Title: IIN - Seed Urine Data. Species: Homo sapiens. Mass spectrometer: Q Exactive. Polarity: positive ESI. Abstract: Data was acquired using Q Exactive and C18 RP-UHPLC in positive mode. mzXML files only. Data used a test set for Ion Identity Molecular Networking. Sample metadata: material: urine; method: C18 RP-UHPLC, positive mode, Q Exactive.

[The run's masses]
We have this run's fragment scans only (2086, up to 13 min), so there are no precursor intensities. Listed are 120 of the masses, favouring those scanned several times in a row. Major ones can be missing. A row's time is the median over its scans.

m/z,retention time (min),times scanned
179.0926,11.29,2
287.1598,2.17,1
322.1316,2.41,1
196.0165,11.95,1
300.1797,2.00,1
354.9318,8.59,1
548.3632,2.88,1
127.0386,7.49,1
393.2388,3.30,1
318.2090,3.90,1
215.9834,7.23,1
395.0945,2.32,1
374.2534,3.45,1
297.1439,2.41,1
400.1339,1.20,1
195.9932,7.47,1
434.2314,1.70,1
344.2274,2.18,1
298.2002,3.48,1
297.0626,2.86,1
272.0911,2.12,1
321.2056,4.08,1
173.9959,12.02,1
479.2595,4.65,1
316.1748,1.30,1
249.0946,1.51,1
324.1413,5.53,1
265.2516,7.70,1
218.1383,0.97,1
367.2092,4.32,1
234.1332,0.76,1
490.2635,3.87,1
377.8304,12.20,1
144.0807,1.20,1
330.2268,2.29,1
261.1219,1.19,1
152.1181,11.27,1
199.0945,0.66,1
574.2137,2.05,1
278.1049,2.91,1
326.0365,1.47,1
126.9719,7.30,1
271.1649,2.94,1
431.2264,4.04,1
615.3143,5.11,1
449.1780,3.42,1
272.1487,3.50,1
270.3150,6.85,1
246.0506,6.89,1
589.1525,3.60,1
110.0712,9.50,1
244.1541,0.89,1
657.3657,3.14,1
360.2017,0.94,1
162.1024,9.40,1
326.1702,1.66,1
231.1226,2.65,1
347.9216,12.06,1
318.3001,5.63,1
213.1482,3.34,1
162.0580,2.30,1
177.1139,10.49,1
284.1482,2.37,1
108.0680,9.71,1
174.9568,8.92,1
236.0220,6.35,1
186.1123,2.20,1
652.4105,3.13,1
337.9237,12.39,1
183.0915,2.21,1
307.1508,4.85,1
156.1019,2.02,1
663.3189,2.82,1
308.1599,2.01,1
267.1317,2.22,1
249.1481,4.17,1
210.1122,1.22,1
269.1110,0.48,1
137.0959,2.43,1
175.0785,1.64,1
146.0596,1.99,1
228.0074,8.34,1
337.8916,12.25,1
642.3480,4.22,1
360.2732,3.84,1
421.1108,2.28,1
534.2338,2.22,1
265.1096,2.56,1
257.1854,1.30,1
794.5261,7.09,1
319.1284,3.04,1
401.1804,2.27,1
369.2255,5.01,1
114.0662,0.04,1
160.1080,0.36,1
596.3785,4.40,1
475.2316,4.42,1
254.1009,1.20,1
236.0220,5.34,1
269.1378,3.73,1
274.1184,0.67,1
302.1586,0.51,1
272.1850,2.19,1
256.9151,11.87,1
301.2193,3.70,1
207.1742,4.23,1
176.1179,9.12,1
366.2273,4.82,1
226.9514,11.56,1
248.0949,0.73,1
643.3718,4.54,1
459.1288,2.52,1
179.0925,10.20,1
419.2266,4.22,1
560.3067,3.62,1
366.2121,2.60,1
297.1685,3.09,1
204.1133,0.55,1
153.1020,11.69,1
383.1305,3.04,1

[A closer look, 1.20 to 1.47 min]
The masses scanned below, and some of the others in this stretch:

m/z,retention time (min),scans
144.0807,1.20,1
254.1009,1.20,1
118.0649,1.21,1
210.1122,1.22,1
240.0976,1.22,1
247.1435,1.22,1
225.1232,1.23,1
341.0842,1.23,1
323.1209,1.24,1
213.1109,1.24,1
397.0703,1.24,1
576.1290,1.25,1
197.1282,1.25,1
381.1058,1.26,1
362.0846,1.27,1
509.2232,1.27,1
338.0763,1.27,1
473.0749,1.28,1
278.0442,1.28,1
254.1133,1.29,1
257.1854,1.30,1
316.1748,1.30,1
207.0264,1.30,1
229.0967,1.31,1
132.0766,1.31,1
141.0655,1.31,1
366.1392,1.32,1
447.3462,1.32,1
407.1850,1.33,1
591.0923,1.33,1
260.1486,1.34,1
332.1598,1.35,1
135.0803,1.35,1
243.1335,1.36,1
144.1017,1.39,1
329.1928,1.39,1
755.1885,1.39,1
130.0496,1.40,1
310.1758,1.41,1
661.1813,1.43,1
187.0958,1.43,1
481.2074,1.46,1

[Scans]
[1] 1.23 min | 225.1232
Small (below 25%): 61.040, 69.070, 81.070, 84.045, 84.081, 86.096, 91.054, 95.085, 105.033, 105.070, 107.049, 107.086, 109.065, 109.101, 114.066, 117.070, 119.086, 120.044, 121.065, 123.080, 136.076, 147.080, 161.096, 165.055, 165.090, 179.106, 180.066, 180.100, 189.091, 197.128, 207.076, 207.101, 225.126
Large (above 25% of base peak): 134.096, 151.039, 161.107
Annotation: Likely formula C11H16N2O3 ([M+H]+, ion C11H17N2O3+). (p = 0.72).
Possible structures for C11H16N2O3 [M+H]+ (probability): 0.12 Butalbital, C=CCC1(CC(C)C)C(=O)NC(=O)NC1=O; 0.09 Vinbarbital, CCC=C(C)C1(CC)C(=O)NC(=O)NC1=O; 0.03 Talbutal, C=CCC1(C(C)CC)C(=O)NC(=O)NC1=O; 0.76 none of these
Fragment ions: 225.126 C11H17N2O3+ (precursor); 197.128 C10H17N2O2+ (CO lost); 180.066 C9H10NO3+ (C2H7N lost); 161.107 C10H13N2+ (CH2O2 + H2O lost); 151.039 C8H7O3+ (C3H10N2 lost); 136.076 C8H10NO+ (C3H7NO2 lost); 134.096 C9H12N+ (C2H5NO3 lost); 121.065 C8H9O+; 119.086 C9H11+; 107.049 C7H7O+; 105.033 C7H5O+; 86.096 C5H12N+; 84.081 C5H10N+; 84.045 C4H6NO+; 81.070 C6H9+

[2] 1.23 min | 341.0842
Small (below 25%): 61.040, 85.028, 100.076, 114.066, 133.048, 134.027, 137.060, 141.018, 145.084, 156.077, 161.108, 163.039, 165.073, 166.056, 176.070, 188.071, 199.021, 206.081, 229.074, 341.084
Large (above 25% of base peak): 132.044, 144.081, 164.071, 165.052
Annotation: Best ion formula, uncertain: C13H18NaO9+. Another ion of the same compound would help confirm this. Some main peaks are unassigned, so the spectrum may be mixed.

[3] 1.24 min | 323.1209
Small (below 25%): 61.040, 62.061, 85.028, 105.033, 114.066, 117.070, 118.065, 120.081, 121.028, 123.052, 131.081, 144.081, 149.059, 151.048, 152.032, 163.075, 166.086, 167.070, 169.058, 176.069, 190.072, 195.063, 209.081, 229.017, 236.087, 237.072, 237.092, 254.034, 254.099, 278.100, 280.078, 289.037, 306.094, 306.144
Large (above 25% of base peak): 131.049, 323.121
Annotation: Likely formula C13H20N2O6 ([M+Na]+, ion C13H20N2NaO6+). (p = 0.87). Likely class: Carboxylic acids and derivatives. This scan alone may not settle the call.
Fragment ions: 323.121 C13H20N2NaO6+ (precursor); 306.094 C13H17NNaO6+ (NH3 lost); 278.100 C12H17NNaO5+ (CH3NO lost); 209.081 C11H13O4+; 195.063 C8H12NaO4+; 176.069 C8H11NNaO2+; 169.058 C5H10N2NaO3+; 167.070 C9H11O3+; 166.086 C9H12NO2+; 163.075 C10H11O2+; 152.032 C5H7NNaO3+; 151.048 C5H8N2NaO2+; 149.059 C9H9O2+; 144.081 C10H10N+; 131.081 C5H11N2O2+; 131.049 C9H7O+; 123.052 C4H8N2NaO+; 121.028 C7H5O2+; 120.081 C8H10N+; 118.065 C8H8N+; 117.070 C9H9+; 105.033 C7H5O+; 85.028 C4H5O2+; 62.061 C2H8NO+

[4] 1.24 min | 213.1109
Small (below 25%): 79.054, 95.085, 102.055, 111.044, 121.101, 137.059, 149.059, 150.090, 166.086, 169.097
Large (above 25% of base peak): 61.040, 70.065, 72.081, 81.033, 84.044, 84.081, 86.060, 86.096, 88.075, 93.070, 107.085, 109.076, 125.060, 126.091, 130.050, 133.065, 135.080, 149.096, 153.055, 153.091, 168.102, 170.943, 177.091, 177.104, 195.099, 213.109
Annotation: Neutral losses: 2 H2O to 177.091, CH2O2 + H2O to 149.096. By mass alone: 169.097 C8H13N2O2+, 153.091 C9H13O2+, 153.055 C8H9O3+, 149.096 C10H13O+, 135.080 C9H11O+, 125.060 C7H9O2+, 121.101 C9H13+, 111.044 C6H7O2+, 109.076 C6H9N2+, 107.085 C8H11+, 95.085 C7H11+, 93.070 C7H9+, 88.075 C4H10NO+, 84.081 C5H10N+, 81.033 C5H5O+, 79.054 C6H7+, 72.081 C4H10N+, 70.065 C4H8N+. No confident formula. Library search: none.

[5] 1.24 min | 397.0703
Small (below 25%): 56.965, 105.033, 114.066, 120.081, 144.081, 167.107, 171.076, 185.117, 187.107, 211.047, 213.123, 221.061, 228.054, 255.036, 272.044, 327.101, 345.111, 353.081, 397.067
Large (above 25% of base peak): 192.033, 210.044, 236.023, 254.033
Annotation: Ranked ion formulas (unconfirmed): C16H17N2O8S+, score 0.14. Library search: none.

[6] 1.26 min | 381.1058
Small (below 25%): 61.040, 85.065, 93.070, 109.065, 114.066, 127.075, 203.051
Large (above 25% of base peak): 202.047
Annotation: Composition C18H18N2NaO6+; not identified further. (p = 0.96).
Fragment ions: 202.047 C9H9NNaO3+; 127.075 C7H11O2+

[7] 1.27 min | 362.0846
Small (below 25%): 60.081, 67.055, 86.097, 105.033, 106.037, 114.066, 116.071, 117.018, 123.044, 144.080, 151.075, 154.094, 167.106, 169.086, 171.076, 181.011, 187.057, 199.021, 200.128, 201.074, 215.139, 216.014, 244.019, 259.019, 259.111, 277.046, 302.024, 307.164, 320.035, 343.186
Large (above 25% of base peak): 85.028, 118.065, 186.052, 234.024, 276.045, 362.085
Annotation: Likely formula C15H17NO8 ([M+Na]+, ion C15H17NNaO8+). (p = 0.76).
Fragment ions: 362.085 C15H17NNaO8+ (precursor); 234.024 C7H8NO8+; 216.014 C7H6NO7+; 199.021 C6H8NaO6+; 186.052 C9H9NNaO2+; 181.011 C6H6NaO5+; 169.086 C9H13O3+; 151.075 C9H11O2+; 144.080 C10H10N+; 123.044 C7H7O2+; 118.065 C8H8N+; 117.018 C4H5O4+; 116.071 C5H10NO2+; 105.033 C7H5O+; 86.097 C5H12N+; 85.028 C4H5O2+; 60.081 C3H10N+

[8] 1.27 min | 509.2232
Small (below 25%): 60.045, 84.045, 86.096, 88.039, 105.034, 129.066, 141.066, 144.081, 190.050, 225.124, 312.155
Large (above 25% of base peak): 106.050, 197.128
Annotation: By mass alone: 144.081 C10H10N+, 106.050 C3H8NO3+, 88.039 C3H6NO2+, 86.096 C5H12N+, 84.045 C4H6NO+, 60.045 C2H6NO+. Ranked ion formulas (unconfirmed): C23H33N4O9+, score 0.10. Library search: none.

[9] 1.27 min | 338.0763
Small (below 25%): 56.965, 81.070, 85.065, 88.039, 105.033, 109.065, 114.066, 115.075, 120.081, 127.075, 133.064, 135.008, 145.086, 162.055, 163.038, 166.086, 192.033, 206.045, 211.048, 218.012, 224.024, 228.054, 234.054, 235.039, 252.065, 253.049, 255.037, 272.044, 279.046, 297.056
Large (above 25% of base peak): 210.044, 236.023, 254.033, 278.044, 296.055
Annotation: By mass alone: 127.075 C7H11O2+, 120.081 C8H10N+, 85.065 C5H9O+. No confident formula. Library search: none.

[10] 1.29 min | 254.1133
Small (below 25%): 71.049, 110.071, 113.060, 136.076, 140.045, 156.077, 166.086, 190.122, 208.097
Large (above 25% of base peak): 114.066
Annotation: Best ion formula, uncertain: C11H16N3O4+. (p = 0.69).
Fragment ions: 140.045 C5H6N3O2+; 136.076 C8H10NO+; 114.066 C4H8N3O+; 113.060 C6H9O2+; 110.071 C5H8N3+; 71.049 C4H7O+

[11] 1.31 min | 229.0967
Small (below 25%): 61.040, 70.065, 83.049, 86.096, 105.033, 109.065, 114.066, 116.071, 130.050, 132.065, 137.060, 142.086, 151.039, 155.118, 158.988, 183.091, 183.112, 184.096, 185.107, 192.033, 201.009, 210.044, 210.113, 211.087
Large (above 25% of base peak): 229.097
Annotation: Composition C13H13N2O2+; not identified further. (p = 0.97).
Possible structures for C13H12N2O2 [M+H]+ (probability): 0.11 CC1=NC(C(=O)O)Cc2c1[nH]c1ccccc21; 0.10 1,4,5,10-tetrahydrophenazine-1-carboxylic acid, O=C(O)C1C=CCC2=C1Nc1ccccc1N2; 0.79 none of these
Fragment ions: 229.097 C13H13N2O2+ (precursor); 211.087 C13H11N2O+ (H2O lost); 185.107 C12H13N2+ (CO2 lost); 183.091 C12H11N2+ (CH2O2 lost); 137.060 C8H9O2+ (C5H4N2 lost); 105.033 C7H5O+; 83.049 C5H7O+; 70.065 C4H8N+

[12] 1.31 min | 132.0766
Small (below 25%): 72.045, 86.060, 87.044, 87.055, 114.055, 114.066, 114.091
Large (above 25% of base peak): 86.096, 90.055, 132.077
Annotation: Creatine, CN(CC(=O)O)C(=N)N or a close isomer (C4H9N3O2, [M+H]+). (p = 0.91). Likely class: Carboxylic acids and derivatives.
Possible structures for C4H9N3O2 [M+H]+ (probability): 0.47 Creatine, CN(CC(=O)O)C(=N)N; 0.53 none of these
Fragment ions: 132.077 C4H10N3O2+ (precursor); 90.055 C3H8NO2+ (CH2N2 lost)

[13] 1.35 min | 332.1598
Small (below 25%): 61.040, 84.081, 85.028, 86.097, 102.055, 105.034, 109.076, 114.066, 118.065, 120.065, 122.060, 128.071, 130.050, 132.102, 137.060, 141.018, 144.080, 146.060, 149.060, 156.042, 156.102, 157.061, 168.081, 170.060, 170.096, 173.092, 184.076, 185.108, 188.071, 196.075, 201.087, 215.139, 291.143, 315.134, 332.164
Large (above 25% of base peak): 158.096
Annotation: Best ion formula, uncertain: C17H22N3O4+. (p = 0.59).
Fragment ions: 332.164 C17H22N3O4+ (precursor); 315.134 C17H19N2O4+ (NH3 lost); 201.087 C8H13N2O4+; 196.075 C13H10NO+; 188.071 C11H10NO2+; 185.108 C12H13N2+; 184.076 C12H10NO+; 173.092 C7H13N2O3+; 170.096 C12H12N+; 170.060 C11H8NO+; 168.081 C12H10N+; 158.096 C11H12N+; 157.061 C6H9N2O3+; 156.102 C8H14NO2+; 149.060 C9H9O2+; 146.060 C9H8NO+; 144.080 C10H10N+; 141.018 C6H5O4+; 137.060 C8H9O2+; 132.102 C6H14NO2+; 130.050 C5H8NO3+; 128.071 C6H10NO2+; 122.060 C7H8NO+; 120.065 C4H10NO3+; 118.065 C8H8N+; 114.066 C4H8N3O+; 109.076 C6H9N2+; 105.034 C7H5O+; 102.055 C4H8NO2+; 86.097 C5H12N+; 85.028 C4H5O2+; 84.081 C5H10N+

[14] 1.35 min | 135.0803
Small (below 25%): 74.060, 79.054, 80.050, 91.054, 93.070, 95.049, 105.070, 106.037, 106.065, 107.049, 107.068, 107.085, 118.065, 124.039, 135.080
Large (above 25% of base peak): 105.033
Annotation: Likely formula C9H10O ([M+H]+, ion C9H11O+). (p = 0.86).
Possible structures for C9H10O [M+H]+ (probability): 0.13 4-Ethylbenzaldehyde, CCc1ccc(C=O)cc1; 0.07 2,4-Dimethylbenzaldehyde, Cc1ccc(C=O)c(C)c1; 0.05 1,3,4,5-tetrahydroinden-2-one, O=C1CC2=C(CCC=C2)C1; 0.75 none of these
Fragment ions: 135.080 C9H11O+ (precursor); 107.085 C8H11+ (CO lost); 105.033 C7H5O+ (C2H6 lost); 95.049 C6H7O+ (C3H4 lost); 93.070 C7H9+ (C2H2O lost); 91.054 C7H7+ (C2H4O lost); 79.054 C6H7+ (C3H4O lost)

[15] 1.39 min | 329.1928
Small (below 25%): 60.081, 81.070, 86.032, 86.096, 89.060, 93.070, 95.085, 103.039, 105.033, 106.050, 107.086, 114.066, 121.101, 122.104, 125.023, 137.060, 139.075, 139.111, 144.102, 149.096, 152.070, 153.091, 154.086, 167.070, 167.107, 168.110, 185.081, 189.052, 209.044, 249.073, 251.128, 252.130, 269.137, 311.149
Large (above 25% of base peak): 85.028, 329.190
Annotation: By mass alone: 154.086 C8H12NO2+, 149.096 C10H13O+, 144.102 C7H14NO2+, 121.101 C9H13+, 114.066 C4H8N3O+, 103.039 C4H7O3+, 86.096 C5H12N+, 85.028 C4H5O2+, 60.081 C3H10N+. Ranked ion formulas (unconfirmed): C13H25N6O4+, score 0.21. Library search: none.

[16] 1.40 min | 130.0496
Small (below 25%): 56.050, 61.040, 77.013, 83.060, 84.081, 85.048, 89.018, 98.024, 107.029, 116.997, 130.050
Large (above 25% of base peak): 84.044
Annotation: Composition C5H8NO3+; not identified further. Possibly formed in the source. (p = 1.00).
Fragment ions: 130.050 C5H8NO3+ (precursor); 98.024 C4H4NO2+ (CH4O lost); 84.044 C4H6NO+ (CH2O2 lost)

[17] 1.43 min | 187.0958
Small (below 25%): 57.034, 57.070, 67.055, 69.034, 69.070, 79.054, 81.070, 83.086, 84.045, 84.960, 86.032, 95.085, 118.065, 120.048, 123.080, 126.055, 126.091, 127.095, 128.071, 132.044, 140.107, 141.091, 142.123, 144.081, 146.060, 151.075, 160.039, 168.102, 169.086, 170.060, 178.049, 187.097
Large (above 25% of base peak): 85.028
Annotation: Likely formula C9H14O4 ([M+H]+, ion C9H15O4+). (p = 0.85).
Fragment ions: 187.097 C9H15O4+ (precursor); 151.075 C9H11O2+ (2 H2O lost); 123.080 C8H11O+ (CH2O2 + H2O lost); 95.085 C7H11+ (C2H4O4 lost); 85.028 C4H5O2+; 81.070 C6H9+; 69.034 C4H5O+

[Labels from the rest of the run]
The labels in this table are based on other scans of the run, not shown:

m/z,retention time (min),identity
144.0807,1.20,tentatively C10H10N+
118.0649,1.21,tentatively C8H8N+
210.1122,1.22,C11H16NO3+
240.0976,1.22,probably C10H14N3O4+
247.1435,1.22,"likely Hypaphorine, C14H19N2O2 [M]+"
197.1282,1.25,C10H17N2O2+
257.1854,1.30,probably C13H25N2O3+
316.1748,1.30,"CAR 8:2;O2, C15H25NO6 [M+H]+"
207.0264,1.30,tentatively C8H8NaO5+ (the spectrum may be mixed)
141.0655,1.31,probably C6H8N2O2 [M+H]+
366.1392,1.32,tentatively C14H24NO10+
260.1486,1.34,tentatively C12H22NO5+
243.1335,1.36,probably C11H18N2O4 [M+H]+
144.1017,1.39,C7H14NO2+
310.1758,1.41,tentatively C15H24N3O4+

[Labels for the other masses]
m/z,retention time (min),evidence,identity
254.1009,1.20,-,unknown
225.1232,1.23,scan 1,probably C11H16N2O3 [M+H]+
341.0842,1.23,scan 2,tentatively C13H18NaO9+ (the spectrum may be mixed)
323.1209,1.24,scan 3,probably C13H20N2O6 [M+Na]+
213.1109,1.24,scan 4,unknown
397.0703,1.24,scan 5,unknown
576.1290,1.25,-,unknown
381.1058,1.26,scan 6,C18H18N2NaO6+
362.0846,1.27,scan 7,probably C15H17NO8 [M+Na]+
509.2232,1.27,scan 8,unknown
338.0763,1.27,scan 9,unknown
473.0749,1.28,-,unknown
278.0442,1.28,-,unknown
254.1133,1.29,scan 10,tentatively C11H16N3O4+
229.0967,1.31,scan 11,C13H13N2O2+
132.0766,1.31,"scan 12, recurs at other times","Creatine or an isomer, C4H9N3O2 [M+H]+ (perhaps background, or a peak's tail)"
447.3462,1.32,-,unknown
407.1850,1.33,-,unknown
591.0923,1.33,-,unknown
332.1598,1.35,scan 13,tentatively C17H22N3O4+
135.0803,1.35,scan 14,probably C9H10O [M+H]+
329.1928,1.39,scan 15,unknown
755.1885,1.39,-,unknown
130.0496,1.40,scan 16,C5H8NO3+
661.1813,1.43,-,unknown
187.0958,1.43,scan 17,probably C9H14O4 [M+H]+
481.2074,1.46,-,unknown